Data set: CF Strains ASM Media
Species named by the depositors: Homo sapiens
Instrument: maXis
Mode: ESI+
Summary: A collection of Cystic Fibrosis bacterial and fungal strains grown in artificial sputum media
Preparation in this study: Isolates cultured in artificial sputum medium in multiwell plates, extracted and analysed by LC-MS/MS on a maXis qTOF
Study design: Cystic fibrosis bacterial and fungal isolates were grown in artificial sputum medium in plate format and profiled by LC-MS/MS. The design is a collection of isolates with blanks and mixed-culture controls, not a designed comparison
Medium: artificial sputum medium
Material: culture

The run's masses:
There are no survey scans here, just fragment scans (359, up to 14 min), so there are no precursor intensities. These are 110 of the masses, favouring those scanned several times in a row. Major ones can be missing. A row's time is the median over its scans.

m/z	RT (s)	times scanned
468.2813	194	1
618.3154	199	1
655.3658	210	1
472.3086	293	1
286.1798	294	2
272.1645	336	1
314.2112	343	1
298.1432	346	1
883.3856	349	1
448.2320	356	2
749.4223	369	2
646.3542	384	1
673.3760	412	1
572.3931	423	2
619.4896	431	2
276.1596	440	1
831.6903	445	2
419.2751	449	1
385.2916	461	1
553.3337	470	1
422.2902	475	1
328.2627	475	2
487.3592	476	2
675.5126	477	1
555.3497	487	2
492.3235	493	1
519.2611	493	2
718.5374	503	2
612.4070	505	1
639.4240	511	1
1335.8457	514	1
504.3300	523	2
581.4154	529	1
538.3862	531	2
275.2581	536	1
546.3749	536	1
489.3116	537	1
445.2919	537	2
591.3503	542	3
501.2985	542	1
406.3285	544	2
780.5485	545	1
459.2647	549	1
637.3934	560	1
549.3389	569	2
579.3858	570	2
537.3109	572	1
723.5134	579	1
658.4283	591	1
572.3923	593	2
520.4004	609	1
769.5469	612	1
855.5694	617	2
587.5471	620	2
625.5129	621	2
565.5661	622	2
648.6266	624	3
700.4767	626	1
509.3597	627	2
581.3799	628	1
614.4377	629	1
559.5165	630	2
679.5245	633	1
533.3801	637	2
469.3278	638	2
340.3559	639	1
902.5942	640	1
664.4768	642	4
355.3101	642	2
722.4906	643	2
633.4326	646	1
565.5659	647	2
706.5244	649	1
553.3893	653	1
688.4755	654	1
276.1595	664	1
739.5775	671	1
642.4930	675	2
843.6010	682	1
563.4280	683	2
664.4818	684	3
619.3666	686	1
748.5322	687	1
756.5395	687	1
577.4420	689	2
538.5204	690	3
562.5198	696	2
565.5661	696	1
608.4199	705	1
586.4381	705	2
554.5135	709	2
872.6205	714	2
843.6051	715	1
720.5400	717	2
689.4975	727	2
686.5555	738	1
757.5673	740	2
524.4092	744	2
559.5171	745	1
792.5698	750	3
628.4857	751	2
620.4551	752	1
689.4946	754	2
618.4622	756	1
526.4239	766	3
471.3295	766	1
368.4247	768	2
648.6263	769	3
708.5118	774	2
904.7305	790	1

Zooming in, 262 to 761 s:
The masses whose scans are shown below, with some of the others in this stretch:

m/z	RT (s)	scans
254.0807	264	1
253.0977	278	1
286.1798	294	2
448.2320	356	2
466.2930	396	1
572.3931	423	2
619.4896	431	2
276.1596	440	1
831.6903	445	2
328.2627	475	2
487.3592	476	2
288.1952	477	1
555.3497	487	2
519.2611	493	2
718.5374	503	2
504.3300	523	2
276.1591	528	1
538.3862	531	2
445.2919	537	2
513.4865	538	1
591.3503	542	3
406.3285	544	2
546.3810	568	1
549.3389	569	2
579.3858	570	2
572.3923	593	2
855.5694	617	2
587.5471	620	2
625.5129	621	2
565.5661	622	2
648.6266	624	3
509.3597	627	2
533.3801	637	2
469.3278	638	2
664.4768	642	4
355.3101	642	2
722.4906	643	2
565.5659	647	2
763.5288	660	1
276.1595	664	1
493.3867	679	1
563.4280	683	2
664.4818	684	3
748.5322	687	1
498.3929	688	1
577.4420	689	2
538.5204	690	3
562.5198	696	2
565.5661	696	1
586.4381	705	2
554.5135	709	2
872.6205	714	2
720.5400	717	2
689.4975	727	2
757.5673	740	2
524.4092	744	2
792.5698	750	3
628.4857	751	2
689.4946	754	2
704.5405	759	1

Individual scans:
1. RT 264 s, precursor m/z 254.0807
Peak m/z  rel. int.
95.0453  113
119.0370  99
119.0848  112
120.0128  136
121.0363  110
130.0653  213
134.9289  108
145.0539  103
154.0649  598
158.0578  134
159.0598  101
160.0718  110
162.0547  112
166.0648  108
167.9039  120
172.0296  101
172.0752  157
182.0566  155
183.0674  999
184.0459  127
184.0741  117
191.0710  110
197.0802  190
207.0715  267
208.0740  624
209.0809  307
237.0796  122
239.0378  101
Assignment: C15H12NO3+; most likely C15H11NO3 as [M+H]+. No structure assigned. Estimated probability 0.76.
Peaks: 208.0740 C14H10NO+ (loss of CH2O2); 172.0752 C11H10NO+ (loss of C4H2O2); 166.0648 C12H8N+ (loss of C3H4O3); 162.0547 C9H8NO2+ (loss of C6H4O); 154.0649 C11H8N+; 130.0653 C9H8N+

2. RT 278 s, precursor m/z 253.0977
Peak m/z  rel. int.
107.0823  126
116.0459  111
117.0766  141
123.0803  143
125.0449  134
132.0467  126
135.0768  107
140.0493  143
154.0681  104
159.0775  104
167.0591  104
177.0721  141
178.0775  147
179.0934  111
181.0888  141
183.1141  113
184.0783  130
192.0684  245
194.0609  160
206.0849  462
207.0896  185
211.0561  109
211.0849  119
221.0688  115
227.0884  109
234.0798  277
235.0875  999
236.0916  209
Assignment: C15H13N2O2+; most likely C15H12N2O2 as [M+H]+. No structure assigned. Estimated probability 0.81.
Peaks: 235.0875 C15H11N2O+ (loss of H2O); 211.0849 C13H11N2O+ (loss of C2H2O); 194.0609 C13H8NO+ (loss of C2H5NO); 167.0591 C11H7N2+ (loss of C4H6O2); 140.0493 C10H6N+

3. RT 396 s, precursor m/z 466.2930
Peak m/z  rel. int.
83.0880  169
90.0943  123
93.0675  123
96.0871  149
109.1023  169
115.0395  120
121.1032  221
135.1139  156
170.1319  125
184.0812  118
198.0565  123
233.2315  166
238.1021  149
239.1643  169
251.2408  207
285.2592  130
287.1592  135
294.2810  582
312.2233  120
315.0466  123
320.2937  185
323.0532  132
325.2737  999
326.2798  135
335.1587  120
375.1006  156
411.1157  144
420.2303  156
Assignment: [M+H]+ of LPE 17:1, C22H44NO7P (rule-based lipid annotation).
Peaks: 325.2737 C20H37O3+; 320.2937 C21H38NO+; 294.2810 C19H36NO+; 285.2592 C21H33+; 239.1643 C14H23O3+; 115.0395 C5H7O3+; 109.1023 C8H13+

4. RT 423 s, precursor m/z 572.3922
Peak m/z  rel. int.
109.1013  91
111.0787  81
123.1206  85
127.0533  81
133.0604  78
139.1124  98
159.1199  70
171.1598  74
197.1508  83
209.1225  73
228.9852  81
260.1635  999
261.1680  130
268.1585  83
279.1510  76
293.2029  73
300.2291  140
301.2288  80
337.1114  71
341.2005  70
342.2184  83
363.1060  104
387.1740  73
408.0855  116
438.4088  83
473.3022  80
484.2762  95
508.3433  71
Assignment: Fragments with one fitting formula: 109.1013 C8H13+.

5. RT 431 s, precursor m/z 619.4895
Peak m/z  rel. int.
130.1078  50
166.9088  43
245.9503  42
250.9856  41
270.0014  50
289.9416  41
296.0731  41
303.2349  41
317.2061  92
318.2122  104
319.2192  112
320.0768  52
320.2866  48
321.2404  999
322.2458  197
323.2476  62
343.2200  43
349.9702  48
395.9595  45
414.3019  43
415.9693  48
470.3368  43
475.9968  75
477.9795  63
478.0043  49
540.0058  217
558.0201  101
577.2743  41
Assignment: The ion is C36H68NaO6+. Estimated probability 0.93.
Peaks: 317.2061 C18H30NaO3+

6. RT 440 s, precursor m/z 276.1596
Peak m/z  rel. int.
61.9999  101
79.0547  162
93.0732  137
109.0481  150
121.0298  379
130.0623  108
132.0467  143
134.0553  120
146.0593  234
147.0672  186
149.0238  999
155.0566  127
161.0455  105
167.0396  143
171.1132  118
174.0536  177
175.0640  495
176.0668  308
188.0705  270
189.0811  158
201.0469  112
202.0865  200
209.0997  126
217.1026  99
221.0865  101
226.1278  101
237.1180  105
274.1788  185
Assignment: C16H22NO3+; most likely C16H21NO3 as [M+H]+. No structure assigned. Estimated probability 0.91.
Peaks: 202.0865 C12H12NO2+ (loss of C4H10O); 188.0705 C11H10NO2+ (loss of C5H12O); 174.0536 C10H8NO2+; 149.0238 C8H5O3+; 146.0593 C9H8NO+; 121.0298 C7H5O2+; 79.0547 C6H7+
Possible structures for C16H21NO3 [M+H]+ (probability): Methylenedioxypyrovalerone, CCCC(C(=O)c1ccc2c(c1)OCO2)N1CCCC1 0.31; none of these 0.69

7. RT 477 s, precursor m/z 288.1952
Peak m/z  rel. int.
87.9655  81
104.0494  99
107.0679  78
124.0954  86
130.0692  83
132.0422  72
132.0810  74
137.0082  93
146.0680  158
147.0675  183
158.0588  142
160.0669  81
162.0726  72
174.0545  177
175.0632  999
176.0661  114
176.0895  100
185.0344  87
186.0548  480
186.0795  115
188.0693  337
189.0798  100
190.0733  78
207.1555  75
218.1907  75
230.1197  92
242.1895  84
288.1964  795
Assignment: The ion is C18H26NO2+. Estimated probability 0.93. Class: Quinolines and derivatives.
Peaks: 288.1964 precursor; 242.1895 C17H24N+ (loss of CH2O2); 218.1907 C15H24N+ (loss of C3H2O2); 188.0693 C11H10NO2+; 174.0545 C10H8NO2+; 158.0588 C10H8NO+; 132.0810 C9H10N+; 104.0494 C7H6N+

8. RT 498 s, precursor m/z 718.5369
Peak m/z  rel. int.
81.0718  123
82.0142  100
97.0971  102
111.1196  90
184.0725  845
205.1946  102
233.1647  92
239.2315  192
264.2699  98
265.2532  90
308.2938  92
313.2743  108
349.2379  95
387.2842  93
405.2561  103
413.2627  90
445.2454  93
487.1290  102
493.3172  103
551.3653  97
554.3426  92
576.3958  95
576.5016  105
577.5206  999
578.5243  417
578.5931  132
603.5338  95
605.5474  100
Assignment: The ion is C39H77NO8P+. Estimated probability 0.98. Class: Glycerophospholipids.
Peaks: 577.5206 C37H69O4+; 576.5016 C36H66NO4+; 349.2379 C21H33O4+; 313.2743 C19H37O3+; 308.2938 C20H38NO+; 265.2532 C18H33O+; 264.2699 C18H34N+; 205.1946 C15H25+; 184.0725 C5H15NO4P+

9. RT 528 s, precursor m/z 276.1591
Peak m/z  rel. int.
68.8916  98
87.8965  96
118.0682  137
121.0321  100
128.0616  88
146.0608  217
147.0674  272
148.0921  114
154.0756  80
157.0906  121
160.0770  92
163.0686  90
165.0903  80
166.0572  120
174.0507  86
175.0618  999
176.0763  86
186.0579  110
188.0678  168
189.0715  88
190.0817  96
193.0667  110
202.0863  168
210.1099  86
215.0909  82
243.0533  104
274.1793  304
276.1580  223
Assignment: C16H22NO3+; most likely C16H21NO3 as [M+H]+. No structure assigned. Estimated probability 0.96.
Peaks: 276.1580 precursor; 202.0863 C12H12NO2+ (loss of C4H10O); 165.0903 C10H13O2+; 160.0770 C10H10NO+; 146.0608 C9H8NO+
Possible structures for C16H21NO3 [M+H]+ (probability): 3-hydroxy-2-(7-hydroxyheptyl)-1H-quinolin-4-one, OCCCCCCCc1nc2ccccc2c(O)c1O (in silico) 0.11; none of these 0.89

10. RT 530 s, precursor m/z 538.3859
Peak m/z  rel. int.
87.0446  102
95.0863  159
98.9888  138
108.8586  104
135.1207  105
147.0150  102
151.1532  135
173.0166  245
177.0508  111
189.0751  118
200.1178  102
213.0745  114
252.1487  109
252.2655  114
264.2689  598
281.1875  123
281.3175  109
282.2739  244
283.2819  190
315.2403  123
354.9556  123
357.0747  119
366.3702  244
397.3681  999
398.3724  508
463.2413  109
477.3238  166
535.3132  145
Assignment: Lipid: LPE 22:0 (C27H56NO7P, [M+H]+).
Peaks: 397.3681 C25H49O3+; 366.3702 C24H48NO+; 281.1875 C13H30O4P+; 264.2689 C18H34N+; 95.0863 C7H11+; 87.0446 C4H7O2+

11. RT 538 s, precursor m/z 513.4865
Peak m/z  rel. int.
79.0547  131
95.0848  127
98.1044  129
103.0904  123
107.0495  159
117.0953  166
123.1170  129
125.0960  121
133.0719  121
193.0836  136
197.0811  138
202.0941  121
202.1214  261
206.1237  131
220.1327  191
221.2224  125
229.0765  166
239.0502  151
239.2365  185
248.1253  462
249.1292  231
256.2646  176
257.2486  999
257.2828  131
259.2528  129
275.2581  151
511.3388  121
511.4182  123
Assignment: Best ion formula, uncertain: C32H65O4+.

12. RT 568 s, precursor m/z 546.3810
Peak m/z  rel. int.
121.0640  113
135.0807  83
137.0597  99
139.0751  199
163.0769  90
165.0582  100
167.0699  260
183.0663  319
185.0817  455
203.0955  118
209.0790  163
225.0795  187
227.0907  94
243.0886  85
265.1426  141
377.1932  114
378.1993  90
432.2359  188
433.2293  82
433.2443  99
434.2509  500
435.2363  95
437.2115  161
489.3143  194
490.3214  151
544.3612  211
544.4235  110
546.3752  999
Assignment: Losses from the precursor: C4H8 to 490.3214. Ranked ion formulas (unconfirmed): C32H52NO6+, score 0.32.

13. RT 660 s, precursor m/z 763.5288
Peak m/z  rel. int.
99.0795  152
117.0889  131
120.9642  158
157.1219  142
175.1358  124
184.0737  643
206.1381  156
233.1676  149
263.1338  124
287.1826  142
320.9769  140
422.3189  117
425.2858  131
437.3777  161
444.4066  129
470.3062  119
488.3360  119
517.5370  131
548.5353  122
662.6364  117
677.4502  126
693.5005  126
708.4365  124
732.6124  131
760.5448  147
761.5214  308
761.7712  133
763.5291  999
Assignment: Tentatively the lipid PS 33:2 (C39H72NO10P, [M+NH4]+). This scan alone may not settle the call. Estimated probability 0.65.
Peaks: 763.5291 precursor; 517.5370 C36H69O+; 488.3360 C22H51NO8P+; 470.3062 C25H45NO5P+; 444.4066 C26H54NO4+; 206.1381 C9H20NO4+; 184.0737 C5H15NO4P+; 157.1219 C9H17O2+; 99.0795 C6H11O+

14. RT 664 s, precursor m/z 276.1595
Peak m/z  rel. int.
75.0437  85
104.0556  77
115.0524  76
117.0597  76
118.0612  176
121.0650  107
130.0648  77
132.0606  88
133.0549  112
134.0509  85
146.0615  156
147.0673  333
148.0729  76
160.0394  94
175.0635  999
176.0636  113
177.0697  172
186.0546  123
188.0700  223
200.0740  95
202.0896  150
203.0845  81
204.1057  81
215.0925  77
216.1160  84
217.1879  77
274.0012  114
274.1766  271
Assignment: C16H22NO3+; most likely C16H21NO3 as [M+H]+. No structure assigned. Estimated probability 0.83.
Peaks: 188.0700 C11H10NO2+ (loss of C5H12O); 160.0394 C9H6NO2+; 130.0648 C9H8N+; 121.0650 C8H9O+; 75.0437 C3H7O2+

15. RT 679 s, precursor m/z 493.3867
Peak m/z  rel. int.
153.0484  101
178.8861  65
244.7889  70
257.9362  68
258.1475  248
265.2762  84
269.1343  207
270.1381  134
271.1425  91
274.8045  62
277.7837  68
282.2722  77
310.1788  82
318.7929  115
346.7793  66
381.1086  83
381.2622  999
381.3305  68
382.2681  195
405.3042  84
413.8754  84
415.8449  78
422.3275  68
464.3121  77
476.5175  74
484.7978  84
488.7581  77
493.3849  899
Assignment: C28H54NaO5+; most likely C28H54O5 as [M+Na]+. No structure assigned. This scan alone may not settle the call. Estimated probability 0.78.
Peaks: 493.3849 precursor; 381.2622 C20H38NaO5+
Possible structures for C28H54O5 [M+Na]+ (probability): 2-ethylhexyl 6-[6-(2-ethylhexoxy)-6-oxohexoxy]hexanoate, CCCCC(CC)COC(=O)CCCCCOCCCCCC(=O)OCC(CC)CCCC 0.17; none of these 0.83

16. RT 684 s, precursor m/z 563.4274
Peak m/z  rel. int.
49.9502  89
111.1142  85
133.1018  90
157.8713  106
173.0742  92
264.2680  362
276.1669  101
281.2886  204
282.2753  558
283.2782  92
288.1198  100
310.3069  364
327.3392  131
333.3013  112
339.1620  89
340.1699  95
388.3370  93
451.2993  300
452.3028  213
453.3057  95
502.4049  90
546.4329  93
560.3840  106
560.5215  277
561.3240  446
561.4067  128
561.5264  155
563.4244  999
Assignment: Best ion formula, uncertain: C29H59N2O8+. This scan alone may not settle the call.

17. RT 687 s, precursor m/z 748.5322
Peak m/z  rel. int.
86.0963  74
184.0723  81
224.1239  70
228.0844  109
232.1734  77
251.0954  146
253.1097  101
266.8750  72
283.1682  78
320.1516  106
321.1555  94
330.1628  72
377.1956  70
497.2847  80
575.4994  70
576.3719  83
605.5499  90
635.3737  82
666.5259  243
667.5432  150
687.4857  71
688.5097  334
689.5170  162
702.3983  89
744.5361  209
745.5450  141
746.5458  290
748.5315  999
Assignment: Losses from the precursor: C2H4O2 to 688.5097. Fragments with one fitting formula: 86.0963 C5H12N+.

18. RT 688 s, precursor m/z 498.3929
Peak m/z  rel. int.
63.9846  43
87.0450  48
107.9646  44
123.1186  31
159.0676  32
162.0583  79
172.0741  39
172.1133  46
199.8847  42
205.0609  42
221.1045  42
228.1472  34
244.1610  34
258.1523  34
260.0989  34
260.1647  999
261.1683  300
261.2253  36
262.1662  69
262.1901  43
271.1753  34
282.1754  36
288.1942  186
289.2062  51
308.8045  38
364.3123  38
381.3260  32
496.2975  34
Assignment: Best ion formula, uncertain: C32H52NO3+. Estimated probability 0.57.
Peaks: 288.1942 C18H26NO2+; 260.1647 C16H22NO2+; 172.1133 C12H14N+; 87.0450 C4H7O2+

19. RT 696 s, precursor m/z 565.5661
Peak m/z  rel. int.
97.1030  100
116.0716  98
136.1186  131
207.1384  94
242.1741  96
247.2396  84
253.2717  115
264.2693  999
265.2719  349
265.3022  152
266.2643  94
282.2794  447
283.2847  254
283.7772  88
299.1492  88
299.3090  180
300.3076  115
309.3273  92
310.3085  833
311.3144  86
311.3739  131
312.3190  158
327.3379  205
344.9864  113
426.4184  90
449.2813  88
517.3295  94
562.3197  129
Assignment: [M+H]+ of C36H72N2O2; a weak lead is N-[2-(hexadecanoylamino)ethyl]octadecanamide, CCCCCCCCCCCCCCCCCC(=O)NCCNC(=O)CCCCCCCCCCCCCCC or something close to it. This scan alone may not settle the call. Estimated probability 0.60.
Peaks: 327.3379 C20H43N2O+; 310.3085 C20H40NO+; 309.3273 C20H41N2+; 282.2794 C18H36NO+; 264.2693 C18H34N+; 247.2396 C13H31N2O2+; 207.1384 C13H19O2+; 116.0716 C5H10NO2+

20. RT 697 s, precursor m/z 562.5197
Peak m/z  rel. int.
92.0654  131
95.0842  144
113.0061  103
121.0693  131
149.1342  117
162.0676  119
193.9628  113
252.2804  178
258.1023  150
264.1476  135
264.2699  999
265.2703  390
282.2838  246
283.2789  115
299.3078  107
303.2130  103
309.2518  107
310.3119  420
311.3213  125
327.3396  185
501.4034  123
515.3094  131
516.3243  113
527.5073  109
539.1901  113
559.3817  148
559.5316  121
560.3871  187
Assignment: Probably Cer 36:3;O2, C36H67NO3, as [M+H]+. Much of the strong signal is not assigned to this ion.

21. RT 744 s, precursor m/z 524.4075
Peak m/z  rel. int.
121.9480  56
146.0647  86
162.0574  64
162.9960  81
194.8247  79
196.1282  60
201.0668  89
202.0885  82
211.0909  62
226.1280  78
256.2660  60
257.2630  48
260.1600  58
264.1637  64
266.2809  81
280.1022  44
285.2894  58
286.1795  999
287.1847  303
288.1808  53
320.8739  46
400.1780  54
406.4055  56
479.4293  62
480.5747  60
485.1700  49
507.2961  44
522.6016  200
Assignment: Best ion formula, uncertain: C34H54NO3+. This scan alone may not settle the call. Estimated probability 0.83.
Peaks: 286.1795 C18H24NO2+

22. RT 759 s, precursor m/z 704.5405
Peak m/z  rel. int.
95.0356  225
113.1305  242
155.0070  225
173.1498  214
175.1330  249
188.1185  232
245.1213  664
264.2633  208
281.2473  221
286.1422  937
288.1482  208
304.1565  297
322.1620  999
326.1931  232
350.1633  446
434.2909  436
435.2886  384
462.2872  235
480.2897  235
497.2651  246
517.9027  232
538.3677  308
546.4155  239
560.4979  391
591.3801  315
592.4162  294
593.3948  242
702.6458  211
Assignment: Best ion formula, uncertain: C42H74NO7+. This scan alone may not settle the call.

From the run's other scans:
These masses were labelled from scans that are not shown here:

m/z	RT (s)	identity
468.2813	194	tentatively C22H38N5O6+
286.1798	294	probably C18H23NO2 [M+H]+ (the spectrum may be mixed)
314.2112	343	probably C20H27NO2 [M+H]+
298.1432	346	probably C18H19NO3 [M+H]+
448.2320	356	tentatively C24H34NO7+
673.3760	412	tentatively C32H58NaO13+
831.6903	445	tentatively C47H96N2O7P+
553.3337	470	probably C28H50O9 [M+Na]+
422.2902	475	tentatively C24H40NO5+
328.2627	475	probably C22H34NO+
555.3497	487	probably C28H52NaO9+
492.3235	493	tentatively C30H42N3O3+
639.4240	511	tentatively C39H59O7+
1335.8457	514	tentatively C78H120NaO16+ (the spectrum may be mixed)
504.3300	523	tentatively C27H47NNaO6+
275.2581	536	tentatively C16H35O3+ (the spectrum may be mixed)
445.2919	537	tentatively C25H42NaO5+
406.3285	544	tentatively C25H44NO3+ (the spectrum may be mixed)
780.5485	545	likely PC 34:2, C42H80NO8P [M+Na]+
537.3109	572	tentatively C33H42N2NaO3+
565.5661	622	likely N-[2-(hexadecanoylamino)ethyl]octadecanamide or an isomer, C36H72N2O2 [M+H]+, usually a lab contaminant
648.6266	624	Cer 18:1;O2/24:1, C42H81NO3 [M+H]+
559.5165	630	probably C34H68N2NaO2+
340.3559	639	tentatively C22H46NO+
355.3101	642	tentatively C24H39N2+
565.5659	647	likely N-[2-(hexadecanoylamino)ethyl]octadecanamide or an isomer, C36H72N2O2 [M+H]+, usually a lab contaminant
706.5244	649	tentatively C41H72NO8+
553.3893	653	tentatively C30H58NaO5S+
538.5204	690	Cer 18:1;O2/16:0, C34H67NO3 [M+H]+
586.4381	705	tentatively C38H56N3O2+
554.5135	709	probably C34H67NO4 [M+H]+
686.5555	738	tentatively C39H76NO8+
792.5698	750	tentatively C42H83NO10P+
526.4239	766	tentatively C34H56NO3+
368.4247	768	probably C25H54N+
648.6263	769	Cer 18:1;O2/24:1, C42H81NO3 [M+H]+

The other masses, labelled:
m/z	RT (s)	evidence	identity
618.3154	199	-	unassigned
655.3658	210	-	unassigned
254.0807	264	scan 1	probably C15H11NO3 [M+H]+
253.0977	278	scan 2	probably C15H12N2O2 [M+H]+
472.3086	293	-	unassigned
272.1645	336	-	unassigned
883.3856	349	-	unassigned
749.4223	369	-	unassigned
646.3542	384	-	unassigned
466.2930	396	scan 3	LPE 17:1, C22H44NO7P [M+H]+
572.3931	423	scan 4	unassigned
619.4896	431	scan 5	C36H68NaO6+
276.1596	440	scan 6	probably C16H21NO3 [M+H]+
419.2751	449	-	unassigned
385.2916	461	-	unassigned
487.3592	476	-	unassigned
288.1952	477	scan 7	C18H26NO2+
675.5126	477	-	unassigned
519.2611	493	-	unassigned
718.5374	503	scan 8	C39H77NO8P+
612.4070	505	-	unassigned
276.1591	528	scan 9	probably C16H21NO3 [M+H]+
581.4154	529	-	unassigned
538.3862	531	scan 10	LPE 22:0, C27H56NO7P [M+H]+
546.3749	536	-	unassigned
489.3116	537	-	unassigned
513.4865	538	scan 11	tentatively C32H65O4+
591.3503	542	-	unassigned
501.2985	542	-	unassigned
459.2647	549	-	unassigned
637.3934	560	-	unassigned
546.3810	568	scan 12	unassigned
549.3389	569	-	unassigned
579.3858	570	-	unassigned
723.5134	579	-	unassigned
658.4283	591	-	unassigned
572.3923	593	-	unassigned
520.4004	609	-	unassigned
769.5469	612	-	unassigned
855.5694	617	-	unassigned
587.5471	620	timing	probably [M+Na]+ of the molecule that gives 565.5661 (likely N-[2-(hexadecanoylamino)ethyl]octadecanamide or an isomer), usually a lab contaminant
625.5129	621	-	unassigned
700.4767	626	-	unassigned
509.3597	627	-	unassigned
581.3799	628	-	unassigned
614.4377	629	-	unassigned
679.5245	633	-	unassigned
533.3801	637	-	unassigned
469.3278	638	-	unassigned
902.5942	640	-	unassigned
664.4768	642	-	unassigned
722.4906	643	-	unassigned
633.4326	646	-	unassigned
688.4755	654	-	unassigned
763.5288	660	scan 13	tentatively PS 33:2, C39H72NO10P [M+NH4]+
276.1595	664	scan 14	probably C16H21NO3 [M+H]+
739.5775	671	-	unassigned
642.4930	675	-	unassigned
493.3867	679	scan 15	probably C28H54O5 [M+Na]+
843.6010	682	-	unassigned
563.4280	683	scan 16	tentatively C29H59N2O8+
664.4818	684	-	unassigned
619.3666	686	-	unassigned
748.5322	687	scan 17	unassigned
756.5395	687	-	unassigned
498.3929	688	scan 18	tentatively C32H52NO3+
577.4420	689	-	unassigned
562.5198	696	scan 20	likely Cer 36:3;O2, C36H67NO3 [M+H]+ (the spectrum may be mixed)
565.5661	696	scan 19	tentatively N-[2-(hexadecanoylamino)ethyl]octadecanamide or an isomer, C36H72N2O2 [M+H]+, usually a lab contaminant
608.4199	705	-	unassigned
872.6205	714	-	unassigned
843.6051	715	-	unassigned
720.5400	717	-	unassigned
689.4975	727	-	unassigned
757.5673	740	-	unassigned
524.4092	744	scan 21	tentatively C34H54NO3+
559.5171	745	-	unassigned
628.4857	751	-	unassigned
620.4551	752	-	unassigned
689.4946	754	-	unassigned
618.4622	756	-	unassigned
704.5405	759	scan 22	tentatively C42H74NO7+
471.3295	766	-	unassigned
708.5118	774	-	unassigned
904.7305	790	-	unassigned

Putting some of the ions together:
- At 622 s, 2 masses probably come from one molecule, likely N-[2-(hexadecanoylamino)ethyl]octadecanamide or an isomer (C36H72N2O2), usually a lab contaminant: 565.5661 [M+H]+ and 587.5471 [M+Na]+.